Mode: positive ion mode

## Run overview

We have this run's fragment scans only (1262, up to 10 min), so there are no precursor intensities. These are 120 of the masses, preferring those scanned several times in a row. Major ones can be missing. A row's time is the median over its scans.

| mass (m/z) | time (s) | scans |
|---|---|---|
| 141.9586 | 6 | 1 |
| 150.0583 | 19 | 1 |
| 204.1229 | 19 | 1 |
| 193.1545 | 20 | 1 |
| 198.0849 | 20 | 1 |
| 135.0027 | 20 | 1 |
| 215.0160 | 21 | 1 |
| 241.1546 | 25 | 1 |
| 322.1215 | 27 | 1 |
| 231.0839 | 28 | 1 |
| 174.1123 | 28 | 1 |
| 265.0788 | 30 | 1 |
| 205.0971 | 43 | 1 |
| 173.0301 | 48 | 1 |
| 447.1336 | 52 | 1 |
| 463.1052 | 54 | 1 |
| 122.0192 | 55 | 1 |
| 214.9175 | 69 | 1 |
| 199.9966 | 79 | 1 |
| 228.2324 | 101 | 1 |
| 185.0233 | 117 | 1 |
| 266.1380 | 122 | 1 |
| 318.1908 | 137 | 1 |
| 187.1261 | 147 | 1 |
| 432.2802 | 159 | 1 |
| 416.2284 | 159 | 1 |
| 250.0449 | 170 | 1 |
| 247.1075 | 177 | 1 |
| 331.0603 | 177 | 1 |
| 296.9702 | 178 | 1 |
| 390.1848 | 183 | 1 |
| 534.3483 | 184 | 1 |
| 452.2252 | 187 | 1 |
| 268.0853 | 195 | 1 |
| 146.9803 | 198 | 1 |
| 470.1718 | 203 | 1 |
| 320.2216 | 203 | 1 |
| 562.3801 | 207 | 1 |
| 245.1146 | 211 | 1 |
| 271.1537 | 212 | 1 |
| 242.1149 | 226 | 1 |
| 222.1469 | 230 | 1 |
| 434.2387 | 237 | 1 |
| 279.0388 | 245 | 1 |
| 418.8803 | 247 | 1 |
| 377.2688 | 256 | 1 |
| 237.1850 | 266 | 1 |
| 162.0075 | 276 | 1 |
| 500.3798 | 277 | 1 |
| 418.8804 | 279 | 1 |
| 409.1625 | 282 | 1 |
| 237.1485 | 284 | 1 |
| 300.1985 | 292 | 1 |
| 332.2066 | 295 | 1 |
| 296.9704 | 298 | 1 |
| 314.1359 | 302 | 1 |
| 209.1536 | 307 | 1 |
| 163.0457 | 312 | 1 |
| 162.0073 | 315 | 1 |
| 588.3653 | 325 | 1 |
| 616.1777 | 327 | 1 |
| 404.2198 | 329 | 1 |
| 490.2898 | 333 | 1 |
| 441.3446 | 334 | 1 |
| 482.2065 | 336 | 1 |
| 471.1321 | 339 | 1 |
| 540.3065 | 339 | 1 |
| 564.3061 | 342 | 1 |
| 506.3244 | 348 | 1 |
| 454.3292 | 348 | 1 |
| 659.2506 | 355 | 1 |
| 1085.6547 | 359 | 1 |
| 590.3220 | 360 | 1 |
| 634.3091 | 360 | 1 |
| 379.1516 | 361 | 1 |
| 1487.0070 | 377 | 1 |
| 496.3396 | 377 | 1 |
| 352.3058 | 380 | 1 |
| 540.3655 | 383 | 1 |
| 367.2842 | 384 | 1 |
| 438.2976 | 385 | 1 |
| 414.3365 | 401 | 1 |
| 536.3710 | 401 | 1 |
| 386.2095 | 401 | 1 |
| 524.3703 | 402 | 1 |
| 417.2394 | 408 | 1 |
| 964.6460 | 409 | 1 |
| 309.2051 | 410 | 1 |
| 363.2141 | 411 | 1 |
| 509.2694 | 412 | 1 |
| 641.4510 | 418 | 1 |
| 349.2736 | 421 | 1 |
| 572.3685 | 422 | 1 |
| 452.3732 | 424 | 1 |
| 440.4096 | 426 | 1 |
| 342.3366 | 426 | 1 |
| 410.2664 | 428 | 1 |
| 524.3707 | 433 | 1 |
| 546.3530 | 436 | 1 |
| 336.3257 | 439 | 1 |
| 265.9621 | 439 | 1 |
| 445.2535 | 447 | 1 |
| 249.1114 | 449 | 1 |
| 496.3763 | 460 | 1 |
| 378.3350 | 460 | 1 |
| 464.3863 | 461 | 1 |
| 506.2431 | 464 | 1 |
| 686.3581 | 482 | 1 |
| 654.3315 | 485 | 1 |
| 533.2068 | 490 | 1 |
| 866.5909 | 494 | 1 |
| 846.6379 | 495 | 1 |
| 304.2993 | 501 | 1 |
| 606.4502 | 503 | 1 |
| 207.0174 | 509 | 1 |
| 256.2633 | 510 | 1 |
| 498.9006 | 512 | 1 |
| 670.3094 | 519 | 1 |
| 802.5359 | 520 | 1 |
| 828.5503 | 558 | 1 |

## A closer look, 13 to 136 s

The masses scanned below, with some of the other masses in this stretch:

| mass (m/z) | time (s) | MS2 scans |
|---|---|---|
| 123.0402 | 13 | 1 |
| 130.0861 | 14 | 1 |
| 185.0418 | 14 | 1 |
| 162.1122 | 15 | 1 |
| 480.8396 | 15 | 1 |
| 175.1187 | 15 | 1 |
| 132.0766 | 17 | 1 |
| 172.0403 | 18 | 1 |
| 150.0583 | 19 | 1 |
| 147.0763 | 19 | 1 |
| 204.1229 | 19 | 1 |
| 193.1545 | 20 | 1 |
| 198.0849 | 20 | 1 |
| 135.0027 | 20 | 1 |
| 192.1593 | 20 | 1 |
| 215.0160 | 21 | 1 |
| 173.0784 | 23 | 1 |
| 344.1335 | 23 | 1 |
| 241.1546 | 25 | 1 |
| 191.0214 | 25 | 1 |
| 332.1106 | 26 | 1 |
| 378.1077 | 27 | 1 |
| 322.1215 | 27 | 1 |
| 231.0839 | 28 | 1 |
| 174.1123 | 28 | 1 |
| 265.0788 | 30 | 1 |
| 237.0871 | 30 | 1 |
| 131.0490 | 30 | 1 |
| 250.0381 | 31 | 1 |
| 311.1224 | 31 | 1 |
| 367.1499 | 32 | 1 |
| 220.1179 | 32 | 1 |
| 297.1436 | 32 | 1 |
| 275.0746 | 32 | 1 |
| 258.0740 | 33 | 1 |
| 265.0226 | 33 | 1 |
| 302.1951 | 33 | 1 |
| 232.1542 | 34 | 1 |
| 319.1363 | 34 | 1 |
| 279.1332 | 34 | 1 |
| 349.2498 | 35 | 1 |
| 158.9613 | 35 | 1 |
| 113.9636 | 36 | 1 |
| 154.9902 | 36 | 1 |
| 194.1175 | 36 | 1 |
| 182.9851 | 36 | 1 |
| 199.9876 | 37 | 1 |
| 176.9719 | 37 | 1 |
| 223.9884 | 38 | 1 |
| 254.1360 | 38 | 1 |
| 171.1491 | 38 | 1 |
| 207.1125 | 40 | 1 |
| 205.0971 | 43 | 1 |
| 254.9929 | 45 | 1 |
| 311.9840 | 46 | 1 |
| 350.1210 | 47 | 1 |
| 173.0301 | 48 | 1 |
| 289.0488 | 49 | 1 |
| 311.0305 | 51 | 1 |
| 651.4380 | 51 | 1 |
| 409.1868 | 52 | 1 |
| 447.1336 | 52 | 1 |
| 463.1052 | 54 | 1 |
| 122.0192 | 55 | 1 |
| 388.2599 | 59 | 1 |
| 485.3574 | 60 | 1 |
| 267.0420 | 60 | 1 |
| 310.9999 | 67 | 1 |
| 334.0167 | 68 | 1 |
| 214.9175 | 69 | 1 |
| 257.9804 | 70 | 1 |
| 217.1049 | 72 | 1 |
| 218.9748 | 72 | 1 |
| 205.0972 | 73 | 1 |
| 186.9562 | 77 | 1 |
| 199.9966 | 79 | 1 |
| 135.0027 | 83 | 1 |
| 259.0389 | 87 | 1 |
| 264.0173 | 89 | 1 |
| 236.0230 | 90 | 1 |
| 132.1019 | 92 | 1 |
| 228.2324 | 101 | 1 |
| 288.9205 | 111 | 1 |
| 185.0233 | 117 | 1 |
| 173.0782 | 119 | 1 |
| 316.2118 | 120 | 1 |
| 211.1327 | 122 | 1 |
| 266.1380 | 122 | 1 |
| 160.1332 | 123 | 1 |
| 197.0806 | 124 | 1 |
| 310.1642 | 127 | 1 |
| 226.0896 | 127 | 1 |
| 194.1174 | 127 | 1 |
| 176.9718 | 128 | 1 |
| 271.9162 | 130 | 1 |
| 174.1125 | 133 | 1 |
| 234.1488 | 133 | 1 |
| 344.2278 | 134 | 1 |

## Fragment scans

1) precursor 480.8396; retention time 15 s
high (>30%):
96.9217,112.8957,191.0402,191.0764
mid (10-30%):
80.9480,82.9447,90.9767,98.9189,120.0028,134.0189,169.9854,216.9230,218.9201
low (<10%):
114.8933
Likely inorganic or metal-containing ion.

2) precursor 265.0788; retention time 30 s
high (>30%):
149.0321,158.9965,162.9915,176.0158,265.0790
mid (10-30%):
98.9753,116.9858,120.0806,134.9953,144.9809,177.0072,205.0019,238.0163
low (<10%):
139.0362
Likely Thymidine, Cc1cn(C2CC(O)C(CO)O2)c(=O)[nH]c1=O (C10H14N2O5, [M+Na]+).

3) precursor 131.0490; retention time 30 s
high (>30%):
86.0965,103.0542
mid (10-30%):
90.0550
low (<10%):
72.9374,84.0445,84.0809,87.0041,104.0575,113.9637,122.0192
Precursor loses CO to 103.0542. Low-mass fragments fit 103.0542 C8H7+.

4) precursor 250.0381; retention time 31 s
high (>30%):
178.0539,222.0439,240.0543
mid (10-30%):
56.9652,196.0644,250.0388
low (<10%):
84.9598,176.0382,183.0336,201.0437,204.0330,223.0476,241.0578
Probably not a sample metabolite as such: calcium adduct ion, CaC10H12NO4+.

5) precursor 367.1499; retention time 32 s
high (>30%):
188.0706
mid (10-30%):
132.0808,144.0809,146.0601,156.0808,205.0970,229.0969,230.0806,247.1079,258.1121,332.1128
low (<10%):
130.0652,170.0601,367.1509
[M+H]+ of C17H22N2O7; best candidate, uncertain: Tryptophan 2-C-mannoside, NC(Cc1c(C2OC(CO)C(O)C(O)C2O)[nH]c2ccccc12)C(=O)O.
Possible structures for C17H22N2O7 [M+H]+ (probability): Tryptophan 2-C-mannoside, NC(Cc1c(C2OC(CO)C(O)C(O)C2O)[nH]c2ccccc12)C(=O)O: 0.52; 1-beta-D-Glucopyranosyl-L-tryptophan, NC(Cc1cn(C2OC(CO)C(O)C(O)C2O)c2ccccc12)C(=O)O: 0.17; something else: 0.31
Assigned peaks: m/z 130.0652 C9H8N+; m/z 132.0808 C9H10N+; m/z 144.0809 C10H10N+; m/z 146.0601 C9H8NO+; m/z 156.0808 C11H10N+; m/z 170.0601 C11H8NO+; m/z 188.0706 C11H10NO2+; m/z 205.0970 C11H13N2O2+; m/z 229.0969 C13H13N2O2+; m/z 230.0806 C13H12NO3+; m/z 247.1079 C13H15N2O3+; m/z 258.1121 C15H16NO3+; m/z 332.1128 C17H18NO6+ (loss of H2O + NH3); m/z 367.1509 C17H23N2O7+ precursor

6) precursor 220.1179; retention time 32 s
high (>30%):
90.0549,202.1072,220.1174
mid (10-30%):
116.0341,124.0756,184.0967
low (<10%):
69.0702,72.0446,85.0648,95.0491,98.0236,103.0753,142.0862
[M+H]+ of pantothenic acid (C9H17NO5); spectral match. CC(C)(CO)C(O)C(=O)NCCC(=O)O. (Organooxygen compounds).
Assigned peaks: m/z 69.0702 C5H9+; m/z 72.0446 C3H6NO+; m/z 85.0648 C5H9O+; m/z 90.0549 C3H8NO2+; m/z 95.0491 C6H7O+; m/z 98.0236 C4H4NO2+; m/z 103.0753 C5H11O2+ (piece *C(O)C(C)(C)CO); m/z 116.0341 C4H6NO3+ (piece *C(=O)NCCC(=O)O); m/z 124.0756 C7H10NO+; m/z 142.0862 C7H12NO2+ (loss of C2H6O3); m/z 184.0967 C9H14NO3+ (loss of 2 H2O); m/z 202.1072 C9H16NO4+ (loss of H2O); m/z 220.1174 C9H18NO5+ precursor

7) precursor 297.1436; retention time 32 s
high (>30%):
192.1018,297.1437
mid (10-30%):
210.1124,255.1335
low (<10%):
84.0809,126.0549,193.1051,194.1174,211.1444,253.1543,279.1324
Ion C14H21N2O5+, likely [M+H]+ of C14H20N2O5; structure open. Likely class: Carboxylic acids and derivatives.
Possible structures for C14H20N2O5 [M+H]+ (probability): CC(=O)NC(CCCCn1cc(O)c(=O)cc1C)C(=O)O (in silico): 0.10; CC(=O)NC(CCCCn1ccc(=O)c(O)c1C)C(=O)O (in silico): 0.05; CC(=O)NC(CCCCNCC(=O)c1ccco1)C(=O)O (in silico): 0.03; something else: 0.82
Assigned peaks: m/z 84.0809 C5H10N+; m/z 126.0549 C6H8NO2+; m/z 192.1018 C11H14NO2+; m/z 194.1174 C11H16NO2+; m/z 210.1124 C11H16NO3+ (loss of C3H5NO2); m/z 255.1335 C12H19N2O4+ (loss of C2H2O); m/z 297.1437 C14H21N2O5+ precursor

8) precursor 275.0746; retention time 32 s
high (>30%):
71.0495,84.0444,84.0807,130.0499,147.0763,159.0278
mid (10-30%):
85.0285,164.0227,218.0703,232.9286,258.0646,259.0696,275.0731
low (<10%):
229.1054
Tentative composition C10H12N4NaO4+. Another ion of the same compound would help confirm this.
Assigned peaks: m/z 71.0495 C4H7O+; m/z 84.0444 C4H6NO+; m/z 84.0807 C5H10N+; m/z 85.0285 C4H5O2+; m/z 130.0499 C5H8NO3+; m/z 159.0278 C5H4N4NaO+; m/z 275.0731 C10H12N4NaO4+ precursor

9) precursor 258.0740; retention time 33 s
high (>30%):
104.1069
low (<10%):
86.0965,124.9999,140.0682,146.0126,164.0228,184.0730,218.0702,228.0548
Appears at about the same time as scan 6, and together they fit one molecule, C9H17NO5, as [M+H]+ there and [M+K]+ here. [M+K]+ of C9H17NO5; best candidate, uncertain: pantothenic acid, CC(C)(CO)C(O)C(=O)NCCC(=O)O. Another ion of the same compound would help confirm this.
Assigned peaks: m/z 86.0965 C5H12N+; m/z 104.1069 C5H14NO+; m/z 124.9999 C4H6KO2+

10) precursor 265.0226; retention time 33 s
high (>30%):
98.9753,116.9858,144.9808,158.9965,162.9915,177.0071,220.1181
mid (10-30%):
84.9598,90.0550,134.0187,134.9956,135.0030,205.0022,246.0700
Probably not a sample metabolite as such: calcium adduct ion, CaC7H13O8+. This scan alone may not settle the call.

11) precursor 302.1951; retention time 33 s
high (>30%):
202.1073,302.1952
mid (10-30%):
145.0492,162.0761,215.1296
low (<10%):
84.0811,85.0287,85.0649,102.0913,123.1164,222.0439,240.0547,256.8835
Likely CC1(C)CC(O)CC(C)(C)N1CCOC(=O)CCC(=O)O (C15H27NO5, [M+H]+).
Possible structures for C15H27NO5 [M+H]+ (probability): CC1(C)CC(O)CC(C)(C)N1CCOC(=O)CCC(=O)O: 0.72; something else: 0.28
Assigned peaks: m/z 85.0287 C4H5O2+; m/z 85.0649 C5H9O+; m/z 102.0913 C5H12NO+; m/z 123.1164 C9H15+; m/z 145.0492 C6H9O4+ (piece *CCOC(=O)CCC(=O)O); m/z 162.0761 C6H12NO4+; m/z 202.1073 C9H16NO4+; m/z 215.1296 C14H17NO+•; m/z 302.1952 C15H28NO5+ precursor

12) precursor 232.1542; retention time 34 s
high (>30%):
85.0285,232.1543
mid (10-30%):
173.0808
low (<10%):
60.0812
acylcarnitine; CAR 4:0; C11H21NO4; [M+H]+.
Assigned peaks: m/z 60.0812 C3H10N+; m/z 85.0285 C4H5O2+; m/z 173.0808 C8H13O4+ (loss of C3H9N); m/z 232.1543 C11H22NO4+ precursor

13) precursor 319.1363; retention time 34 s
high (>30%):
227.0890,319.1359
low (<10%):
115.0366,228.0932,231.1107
Ion C12H24NaO8+, likely [M+Na]+ of C12H24O8; structure open.
Assigned peaks: m/z 115.0366 C3H8NaO3+; m/z 227.0890 C9H16NaO5+ (loss of C3H8O3); m/z 319.1359 C12H24NaO8+ precursor

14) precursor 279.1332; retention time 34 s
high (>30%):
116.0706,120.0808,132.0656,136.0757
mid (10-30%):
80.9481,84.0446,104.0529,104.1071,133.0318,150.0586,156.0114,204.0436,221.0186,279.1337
[M+H]+ of C14H18N2O4; a weak lead is NC(Cc1ccccc1)C(=O)N1CC(O)CC1C(=O)O or something close to it. Likely class: Carboxylic acids and derivatives.
Assigned peaks: m/z 84.0446 C4H6NO+; m/z 104.1071 C5H14NO+; m/z 116.0706 C5H10NO2+; m/z 120.0808 C8H10N+; m/z 132.0656 C5H10NO3+; m/z 136.0757 C8H10NO+; m/z 279.1337 C14H19N2O4+ precursor

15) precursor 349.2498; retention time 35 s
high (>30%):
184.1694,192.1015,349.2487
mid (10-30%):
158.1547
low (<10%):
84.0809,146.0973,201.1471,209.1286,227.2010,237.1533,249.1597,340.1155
Ion C20H33N2O3+, likely [M+H]+ of C20H32N2O3; structure open.
Possible structures for C20H32N2O3 [M+H]+ (probability): CC1(C)CC(O)CC(C)(C)N1CCNC(Cc1ccccc1)C(=O)O (in silico): 0.22; something else: 0.78
Assigned peaks: m/z 84.0809 C5H10N+; m/z 146.0973 C10H12N+; m/z 158.1547 C9H20NO+; m/z 184.1694 C11H22NO+; m/z 192.1015 C11H14NO2+; m/z 209.1286 C11H17N2O2+; m/z 227.2010 C14H27O2+; m/z 249.1597 C14H21N2O2+; m/z 349.2487 C20H33N2O3+ precursor

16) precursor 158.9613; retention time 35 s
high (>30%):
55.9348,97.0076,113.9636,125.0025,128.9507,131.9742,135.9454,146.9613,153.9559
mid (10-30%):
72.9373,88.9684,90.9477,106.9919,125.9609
Likely salt cluster ion.

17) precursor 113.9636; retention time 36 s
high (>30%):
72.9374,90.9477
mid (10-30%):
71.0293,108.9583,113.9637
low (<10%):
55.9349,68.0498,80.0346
Probably not a sample metabolite as such: iron adduct ion, FeC2H4NO+.

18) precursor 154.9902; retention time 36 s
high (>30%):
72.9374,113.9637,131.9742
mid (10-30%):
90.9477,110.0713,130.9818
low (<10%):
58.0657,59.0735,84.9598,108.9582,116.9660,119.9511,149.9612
Likely inorganic or metal-containing ion.

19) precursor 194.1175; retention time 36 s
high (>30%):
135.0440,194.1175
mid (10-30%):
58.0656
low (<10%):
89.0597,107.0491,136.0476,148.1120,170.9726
[M]+ of C11H16NO2; best candidate, uncertain: (4-carboxyphenyl)methyl-trimethylazanium, C[N+](C)(C)Cc1ccc(C(=O)O)cc1.
Possible structures for C11H16NO2 [M]+ (probability): (4-carboxyphenyl)methyl-trimethylazanium, C[N+](C)(C)Cc1ccc(C(=O)O)cc1: 0.57; (3-carboxyphenyl)methyl-trimethylazanium, C[N+](C)(C)Cc1cccc(C(=O)O)c1: 0.06; something else: 0.37
Assigned peaks: m/z 58.0656 C3H8N+; m/z 107.0491 C7H7O+ (loss of C4H9NO); m/z 135.0440 C8H7O2+ (loss of C3H9N); m/z 194.1175 C11H16NO2+ precursor

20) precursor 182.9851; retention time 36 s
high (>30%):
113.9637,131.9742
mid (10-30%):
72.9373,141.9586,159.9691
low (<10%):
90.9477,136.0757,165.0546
Likely inorganic or metal-containing ion.

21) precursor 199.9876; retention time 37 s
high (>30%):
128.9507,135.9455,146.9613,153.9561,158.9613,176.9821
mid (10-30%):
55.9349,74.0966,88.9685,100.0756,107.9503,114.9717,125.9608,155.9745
Likely inorganic or metal-containing ion.

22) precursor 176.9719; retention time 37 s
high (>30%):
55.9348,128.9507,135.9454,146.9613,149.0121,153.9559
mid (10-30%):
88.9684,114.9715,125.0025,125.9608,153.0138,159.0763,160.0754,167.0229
Likely inorganic or metal-containing ion.

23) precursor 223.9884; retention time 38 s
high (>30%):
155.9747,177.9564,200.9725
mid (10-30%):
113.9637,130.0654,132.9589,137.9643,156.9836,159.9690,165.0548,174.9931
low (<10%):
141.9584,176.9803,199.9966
Likely inorganic or metal-containing ion.

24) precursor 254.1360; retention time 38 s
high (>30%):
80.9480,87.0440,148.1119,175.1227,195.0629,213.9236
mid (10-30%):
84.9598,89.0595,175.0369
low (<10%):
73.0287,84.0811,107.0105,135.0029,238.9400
Elutes with scan 12, and together they fit one molecule, C11H21NO4, as [M+H]+ there and [M+Na]+ here. That would make the ion C11H21NNaO4+.
Assigned peaks: m/z 73.0287 C3H5O2+; m/z 84.0811 C5H10N+; m/z 87.0440 C4H7O2+; m/z 89.0595 C4H9O2+; m/z 107.0105 C4H4NaO2+; m/z 148.1119 C10H14N+; m/z 195.0629 C8H12NaO4+ (loss of C3H9N)

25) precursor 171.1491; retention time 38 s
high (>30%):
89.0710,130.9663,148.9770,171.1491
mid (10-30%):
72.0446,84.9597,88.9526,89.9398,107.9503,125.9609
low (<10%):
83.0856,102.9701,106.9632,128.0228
Tentative composition C9H19N2O+. Much of the strong signal is not assigned to this ion.

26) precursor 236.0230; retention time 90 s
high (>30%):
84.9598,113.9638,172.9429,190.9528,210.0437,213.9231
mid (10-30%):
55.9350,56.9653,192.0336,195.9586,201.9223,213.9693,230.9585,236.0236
Likely inorganic or metal-containing ion.

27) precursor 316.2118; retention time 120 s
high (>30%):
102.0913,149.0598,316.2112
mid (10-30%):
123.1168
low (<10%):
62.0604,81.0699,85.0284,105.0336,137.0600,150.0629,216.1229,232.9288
Ion C16H30NO5+, likely [M+H]+ of C16H29NO5; structure open. Likely class: Fatty Acyls.
Possible structures for C16H29NO5 [M+H]+ (probability): COC(=O)CCC(=O)OCCN1C(C)(C)CC(O)CC1(C)C: 0.21; COC(=O)CCC(=O)OC1CC(C)(C)N(CCO)C(C)(C)C1 (in silico): 0.06; something else: 0.73
Assigned peaks: m/z 62.0604 C2H8NO+; m/z 81.0699 C6H9+; m/z 85.0284 C4H5O2+; m/z 102.0913 C5H12NO+; m/z 105.0336 C7H5O+; m/z 123.1168 C9H15+; m/z 149.0598 C9H9O2+; m/z 316.2112 C16H30NO5+ precursor

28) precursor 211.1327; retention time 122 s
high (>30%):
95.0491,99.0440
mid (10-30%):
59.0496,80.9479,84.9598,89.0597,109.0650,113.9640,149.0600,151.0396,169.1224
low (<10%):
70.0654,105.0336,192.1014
Ion formula C12H19O3+; adduct and structure open.
Possible structures for C12H18O3 [M+H]+ (probability): 2-ethoxyethyl bicyclo[2.2.1]hept-5-ene-2-carboxylate, CCOCCOC(=O)C1CC2C=CC1C2: 0.13; Salinilactone H, CCC(C)CCC(=O)C12CC1COC2=O: 0.09; Violapyrone J, CCC(C)CCc1cc(O)c(C)c(=O)o1: 0.06; something else: 0.72
Assigned peaks: m/z 59.0496 C3H7O+; m/z 95.0491 C6H7O+; m/z 99.0440 C5H7O2+; m/z 105.0336 C7H5O+; m/z 109.0650 C7H9O+; m/z 149.0600 C9H9O2+; m/z 169.1224 C10H17O2+ (loss of C2H2O)

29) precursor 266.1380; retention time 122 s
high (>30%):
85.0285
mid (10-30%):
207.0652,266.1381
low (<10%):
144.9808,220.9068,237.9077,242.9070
Ion formula C14H20NO4+; adduct and structure open.
Assigned peaks: m/z 85.0285 C4H5O2+; m/z 207.0652 C11H11O4+ (loss of C3H9N); m/z 266.1381 C14H20NO4+ precursor

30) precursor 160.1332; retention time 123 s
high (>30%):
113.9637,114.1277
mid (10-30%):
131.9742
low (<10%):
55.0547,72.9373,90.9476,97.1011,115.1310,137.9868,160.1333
Ion formula C8H18NO2+; adduct and structure open. Likely class: Carboxylic acids and derivatives.
Assigned peaks: m/z 114.1277 C7H16N+ (loss of CH2O2); m/z 160.1333 C8H18NO2+ precursor

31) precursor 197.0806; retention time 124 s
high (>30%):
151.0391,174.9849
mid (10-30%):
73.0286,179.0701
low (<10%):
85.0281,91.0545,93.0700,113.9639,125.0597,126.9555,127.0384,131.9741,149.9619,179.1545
Ion C10H13O4+, likely [M+H]+ of C10H12O4; structure open. Likely class: Organooxygen compounds.
Possible structures for C10H12O4 [M+H]+ (probability): beta-Hydroxypropiovanillone, COc1cc(C(=O)CCO)ccc1O: 0.19; something else: 0.81
Assigned peaks: m/z 73.0286 C3H5O2+; m/z 85.0281 C4H5O2+; m/z 91.0545 C7H7+; m/z 93.0700 C7H9+; m/z 125.0597 C7H9O2+ (loss of C3H4O2); m/z 127.0384 C6H7O3+ (loss of C4H6O); m/z 151.0391 C8H7O3+ (loss of C2H6O); m/z 179.0701 C10H11O3+ (loss of H2O)

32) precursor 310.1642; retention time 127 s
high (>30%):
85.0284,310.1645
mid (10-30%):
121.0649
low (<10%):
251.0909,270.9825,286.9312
Ion formula C16H24NO5+; adduct and structure open. Likely class: Fatty Acyls.
Assigned peaks: m/z 85.0284 C4H5O2+; m/z 121.0649 C8H9O+; m/z 251.0909 C13H15O5+ (loss of C3H9N); m/z 310.1645 C16H24NO5+ precursor

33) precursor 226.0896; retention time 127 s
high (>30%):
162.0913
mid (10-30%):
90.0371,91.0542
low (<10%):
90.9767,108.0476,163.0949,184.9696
Ion C11H16NO2S+, likely [M+H]+ of C11H15NO2S; structure open. Likely class: Benzene and substituted derivatives.
Possible structures for C11H15NO2S [M+H]+ (probability): CS(=O)CCNC(=O)Cc1ccccc1 (in silico): 0.20; something else: 0.80
Assigned peaks: m/z 90.0371 C3H8NS+; m/z 91.0542 C7H7+; m/z 108.0476 C3H10NOS+; m/z 162.0913 C10H12NO+ (loss of CH4OS)

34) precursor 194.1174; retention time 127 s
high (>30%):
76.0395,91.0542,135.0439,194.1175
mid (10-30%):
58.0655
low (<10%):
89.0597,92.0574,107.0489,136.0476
Ion formula C11H16NO2+; adduct and structure open.
Assigned peaks: m/z 58.0655 C3H8N+; m/z 76.0395 C2H6NO2+; m/z 91.0542 C7H7+; m/z 107.0489 C7H7O+ (loss of C4H9NO); m/z 135.0439 C8H7O2+ (loss of C3H9N); m/z 194.1175 C11H16NO2+ precursor

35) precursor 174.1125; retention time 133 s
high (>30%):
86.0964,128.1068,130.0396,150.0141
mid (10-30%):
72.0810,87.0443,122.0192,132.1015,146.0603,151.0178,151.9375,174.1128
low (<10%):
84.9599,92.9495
Ion C8H16NO3+, likely [M+H]+ of C8H15NO3; structure open. Likely class: Carboxylic acids and derivatives.
Possible structures for C8H15NO3 [M+H]+ (probability): N-acetyl-l-leucine, CC(=O)NC(CC(C)C)C(=O)O: 0.19; N-Acetyl-allo-isoleucine, CCC(C)C(NC(C)=O)C(=O)O: 0.12; N-acetyl-d-norleucine, CCCCC(NC(C)=O)C(=O)O: 0.10; something else: 0.59
Assigned peaks: m/z 72.0810 C4H10N+; m/z 86.0964 C5H12N+ (loss of C3H4O3); m/z 87.0443 C4H7O2+ (loss of C4H9NO); m/z 128.1068 C7H14NO+ (loss of CH2O2); m/z 132.1015 C6H14NO2+ (loss of C2H2O); m/z 174.1128 C8H16NO3+ precursor

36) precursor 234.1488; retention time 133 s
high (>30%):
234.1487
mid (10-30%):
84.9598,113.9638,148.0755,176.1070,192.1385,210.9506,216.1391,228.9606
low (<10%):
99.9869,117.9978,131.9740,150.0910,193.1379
Ion formula C14H20NO2+; adduct and structure open.
Assigned peaks: m/z 148.0755 C9H10NO+ (loss of C5H10O); m/z 150.0910 C9H12NO+ (loss of C5H8O); m/z 176.1070 C11H14NO+ (loss of C3H6O); m/z 192.1385 C12H18NO+ (loss of C2H2O); m/z 216.1391 C14H18NO+ (loss of H2O); m/z 234.1487 C14H20NO2+ precursor

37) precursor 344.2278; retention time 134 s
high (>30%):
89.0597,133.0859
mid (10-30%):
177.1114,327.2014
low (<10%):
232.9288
C14H30O8, seen as [M+NH4]+; assigned to heptaethylene glycol, OCCOCCOCCOCCOCCOCCOCCO. Likely class: Organooxygen compounds.
Possible structures for C14H30O8 [M+NH4]+ (probability): heptaethylene glycol, OCCOCCOCCOCCOCCOCCOCCO: 0.96; something else: 0.04
Assigned peaks: m/z 89.0597 C4H9O2+ (piece *CCOCCO); m/z 133.0859 C6H13O3+ (piece *CCOCCOCCO); m/z 177.1114 C8H17O4+ (piece *CCOCCOCCOCCO); m/z 327.2014 C14H31O8+ (loss of NH3)

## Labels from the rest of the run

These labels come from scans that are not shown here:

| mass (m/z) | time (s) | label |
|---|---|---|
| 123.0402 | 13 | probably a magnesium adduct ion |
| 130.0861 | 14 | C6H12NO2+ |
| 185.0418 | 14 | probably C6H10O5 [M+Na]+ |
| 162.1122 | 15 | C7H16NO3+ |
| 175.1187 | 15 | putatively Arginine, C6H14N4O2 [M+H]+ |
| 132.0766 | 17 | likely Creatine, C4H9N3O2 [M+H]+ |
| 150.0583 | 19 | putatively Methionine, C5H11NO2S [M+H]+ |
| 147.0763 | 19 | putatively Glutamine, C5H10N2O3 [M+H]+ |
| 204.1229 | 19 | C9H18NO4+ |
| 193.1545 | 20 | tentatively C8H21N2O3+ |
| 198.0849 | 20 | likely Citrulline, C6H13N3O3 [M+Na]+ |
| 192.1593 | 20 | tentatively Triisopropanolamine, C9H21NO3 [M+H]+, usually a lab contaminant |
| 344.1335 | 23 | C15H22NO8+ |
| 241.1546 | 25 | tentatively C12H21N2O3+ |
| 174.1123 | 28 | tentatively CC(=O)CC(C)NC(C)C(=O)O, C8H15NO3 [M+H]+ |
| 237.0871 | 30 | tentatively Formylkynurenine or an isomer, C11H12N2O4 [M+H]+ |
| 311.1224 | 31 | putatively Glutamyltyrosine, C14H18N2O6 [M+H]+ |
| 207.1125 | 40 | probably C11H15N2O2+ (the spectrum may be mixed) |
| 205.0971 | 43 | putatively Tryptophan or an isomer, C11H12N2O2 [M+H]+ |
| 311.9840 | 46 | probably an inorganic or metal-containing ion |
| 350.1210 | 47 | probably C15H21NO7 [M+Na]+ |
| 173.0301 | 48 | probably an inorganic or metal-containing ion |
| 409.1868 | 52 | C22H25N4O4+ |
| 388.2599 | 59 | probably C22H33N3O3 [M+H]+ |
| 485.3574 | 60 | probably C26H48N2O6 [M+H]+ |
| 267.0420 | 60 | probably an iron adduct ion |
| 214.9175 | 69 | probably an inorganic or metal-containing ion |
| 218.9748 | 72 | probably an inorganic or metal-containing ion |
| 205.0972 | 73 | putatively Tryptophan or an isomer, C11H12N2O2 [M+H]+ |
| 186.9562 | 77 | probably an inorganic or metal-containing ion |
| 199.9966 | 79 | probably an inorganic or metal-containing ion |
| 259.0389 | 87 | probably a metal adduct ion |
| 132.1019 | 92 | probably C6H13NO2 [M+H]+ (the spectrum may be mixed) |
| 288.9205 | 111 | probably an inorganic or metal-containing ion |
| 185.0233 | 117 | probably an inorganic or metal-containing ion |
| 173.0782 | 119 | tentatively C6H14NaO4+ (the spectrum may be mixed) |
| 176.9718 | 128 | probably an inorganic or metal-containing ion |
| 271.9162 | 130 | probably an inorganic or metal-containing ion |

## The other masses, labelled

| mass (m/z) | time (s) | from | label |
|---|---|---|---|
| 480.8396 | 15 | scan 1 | probably an inorganic or metal-containing ion |
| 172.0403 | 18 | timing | probably [M+Na]+ of the molecule that gives 150.0583 (putatively Methionine) |
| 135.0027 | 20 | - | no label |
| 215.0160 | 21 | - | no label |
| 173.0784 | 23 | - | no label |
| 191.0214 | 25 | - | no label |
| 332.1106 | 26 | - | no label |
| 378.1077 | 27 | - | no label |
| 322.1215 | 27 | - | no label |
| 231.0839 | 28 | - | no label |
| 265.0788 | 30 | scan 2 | likely Thymidine, C10H14N2O5 [M+Na]+ |
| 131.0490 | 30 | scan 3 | no label |
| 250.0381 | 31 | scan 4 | probably a calcium adduct ion |
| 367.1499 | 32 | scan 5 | tentatively Tryptophan 2-C-mannoside, C17H22N2O7 [M+H]+ |
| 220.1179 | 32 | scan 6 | putatively pantothenic acid, C9H17NO5 [M+H]+ |
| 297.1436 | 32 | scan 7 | probably C14H20N2O5 [M+H]+ |
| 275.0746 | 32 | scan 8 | tentatively C10H12N4NaO4+ |
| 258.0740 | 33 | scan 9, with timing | probably [M+K]+ of the molecule that gives 220.1179 (putatively pantothenic acid) |
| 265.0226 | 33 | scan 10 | probably a calcium adduct ion |
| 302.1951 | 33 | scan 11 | likely CC1(C)CC(O)CC(C)(C)N1CCOC(=O)CCC(=O)O, C15H27NO5 [M+H]+, usually a lab contaminant |
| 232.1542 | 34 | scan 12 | CAR 4:0, C11H21NO4 [M+H]+ |
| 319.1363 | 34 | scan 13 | probably C12H24O8 [M+Na]+ |
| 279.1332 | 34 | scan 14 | tentatively NC(Cc1ccccc1)C(=O)N1CC(O)CC1C(=O)O or an isomer, C14H18N2O4 [M+H]+ |
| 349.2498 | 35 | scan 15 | probably C20H32N2O3 [M+H]+ |
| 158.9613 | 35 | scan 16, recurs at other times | probably a salt cluster ion (perhaps background, or a peak's tail) |
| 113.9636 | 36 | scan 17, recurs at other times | probably an iron adduct ion (perhaps background, or a peak's tail) |
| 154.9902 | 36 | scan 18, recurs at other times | probably an inorganic or metal-containing ion (perhaps background, or a peak's tail) |
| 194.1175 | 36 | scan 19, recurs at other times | tentatively (4-carboxyphenyl)methyl-trimethylazanium, C11H16NO2 [M]+, usually a lab contaminant (perhaps background, or a peak's tail) |
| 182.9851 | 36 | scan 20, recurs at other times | probably an inorganic or metal-containing ion (perhaps background, or a peak's tail) |
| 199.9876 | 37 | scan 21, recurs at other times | probably an inorganic or metal-containing ion (perhaps background, or a peak's tail) |
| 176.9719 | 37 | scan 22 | probably an inorganic or metal-containing ion |
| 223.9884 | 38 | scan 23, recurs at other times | probably an inorganic or metal-containing ion (perhaps background, or a peak's tail) |
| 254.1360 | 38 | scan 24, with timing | probably [M+Na]+ of the molecule that gives 232.1542 (CAR 4:0) |
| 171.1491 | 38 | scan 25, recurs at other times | tentatively C9H19N2O+ (the spectrum may be mixed) (perhaps background, or a peak's tail) |
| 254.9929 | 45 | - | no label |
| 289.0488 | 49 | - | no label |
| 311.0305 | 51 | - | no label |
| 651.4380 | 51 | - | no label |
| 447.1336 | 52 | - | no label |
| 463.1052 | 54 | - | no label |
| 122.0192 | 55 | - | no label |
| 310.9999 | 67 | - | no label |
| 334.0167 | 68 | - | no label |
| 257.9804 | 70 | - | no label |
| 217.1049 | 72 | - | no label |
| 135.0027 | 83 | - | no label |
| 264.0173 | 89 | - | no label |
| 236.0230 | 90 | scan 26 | probably an inorganic or metal-containing ion |
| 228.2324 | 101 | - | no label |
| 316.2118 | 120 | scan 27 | probably C16H29NO5 [M+H]+ |
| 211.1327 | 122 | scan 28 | C12H19O3+ |
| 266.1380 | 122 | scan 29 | C14H20NO4+ |
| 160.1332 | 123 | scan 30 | C8H18NO2+ |
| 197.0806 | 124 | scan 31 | probably C10H12O4 [M+H]+ |
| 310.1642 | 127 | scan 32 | C16H24NO5+ |
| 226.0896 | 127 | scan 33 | probably C11H15NO2S [M+H]+ |
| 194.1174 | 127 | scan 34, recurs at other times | C11H16NO2+ (perhaps background, or a peak's tail) |
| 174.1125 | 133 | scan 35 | probably C8H15NO3 [M+H]+ |
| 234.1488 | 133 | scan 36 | C14H20NO2+ |
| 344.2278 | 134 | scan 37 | heptaethylene glycol, C14H30O8 [M+NH4]+, usually a lab contaminant |

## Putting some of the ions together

- At 19 s, 2 masses probably come from one molecule, putatively Methionine (C5H11NO2S): 150.0583 [M+H]+ and 172.0403 [M+Na]+.
- At 32 s, 2 masses probably come from one molecule, putatively pantothenic acid (C9H17NO5): 220.1179 [M+H]+ and 258.0740 [M+K]+.
- At 34 s, 2 masses probably come from one molecule, CAR 4:0 (C11H21NO4): 232.1542 [M+H]+ and 254.1360 [M+Na]+.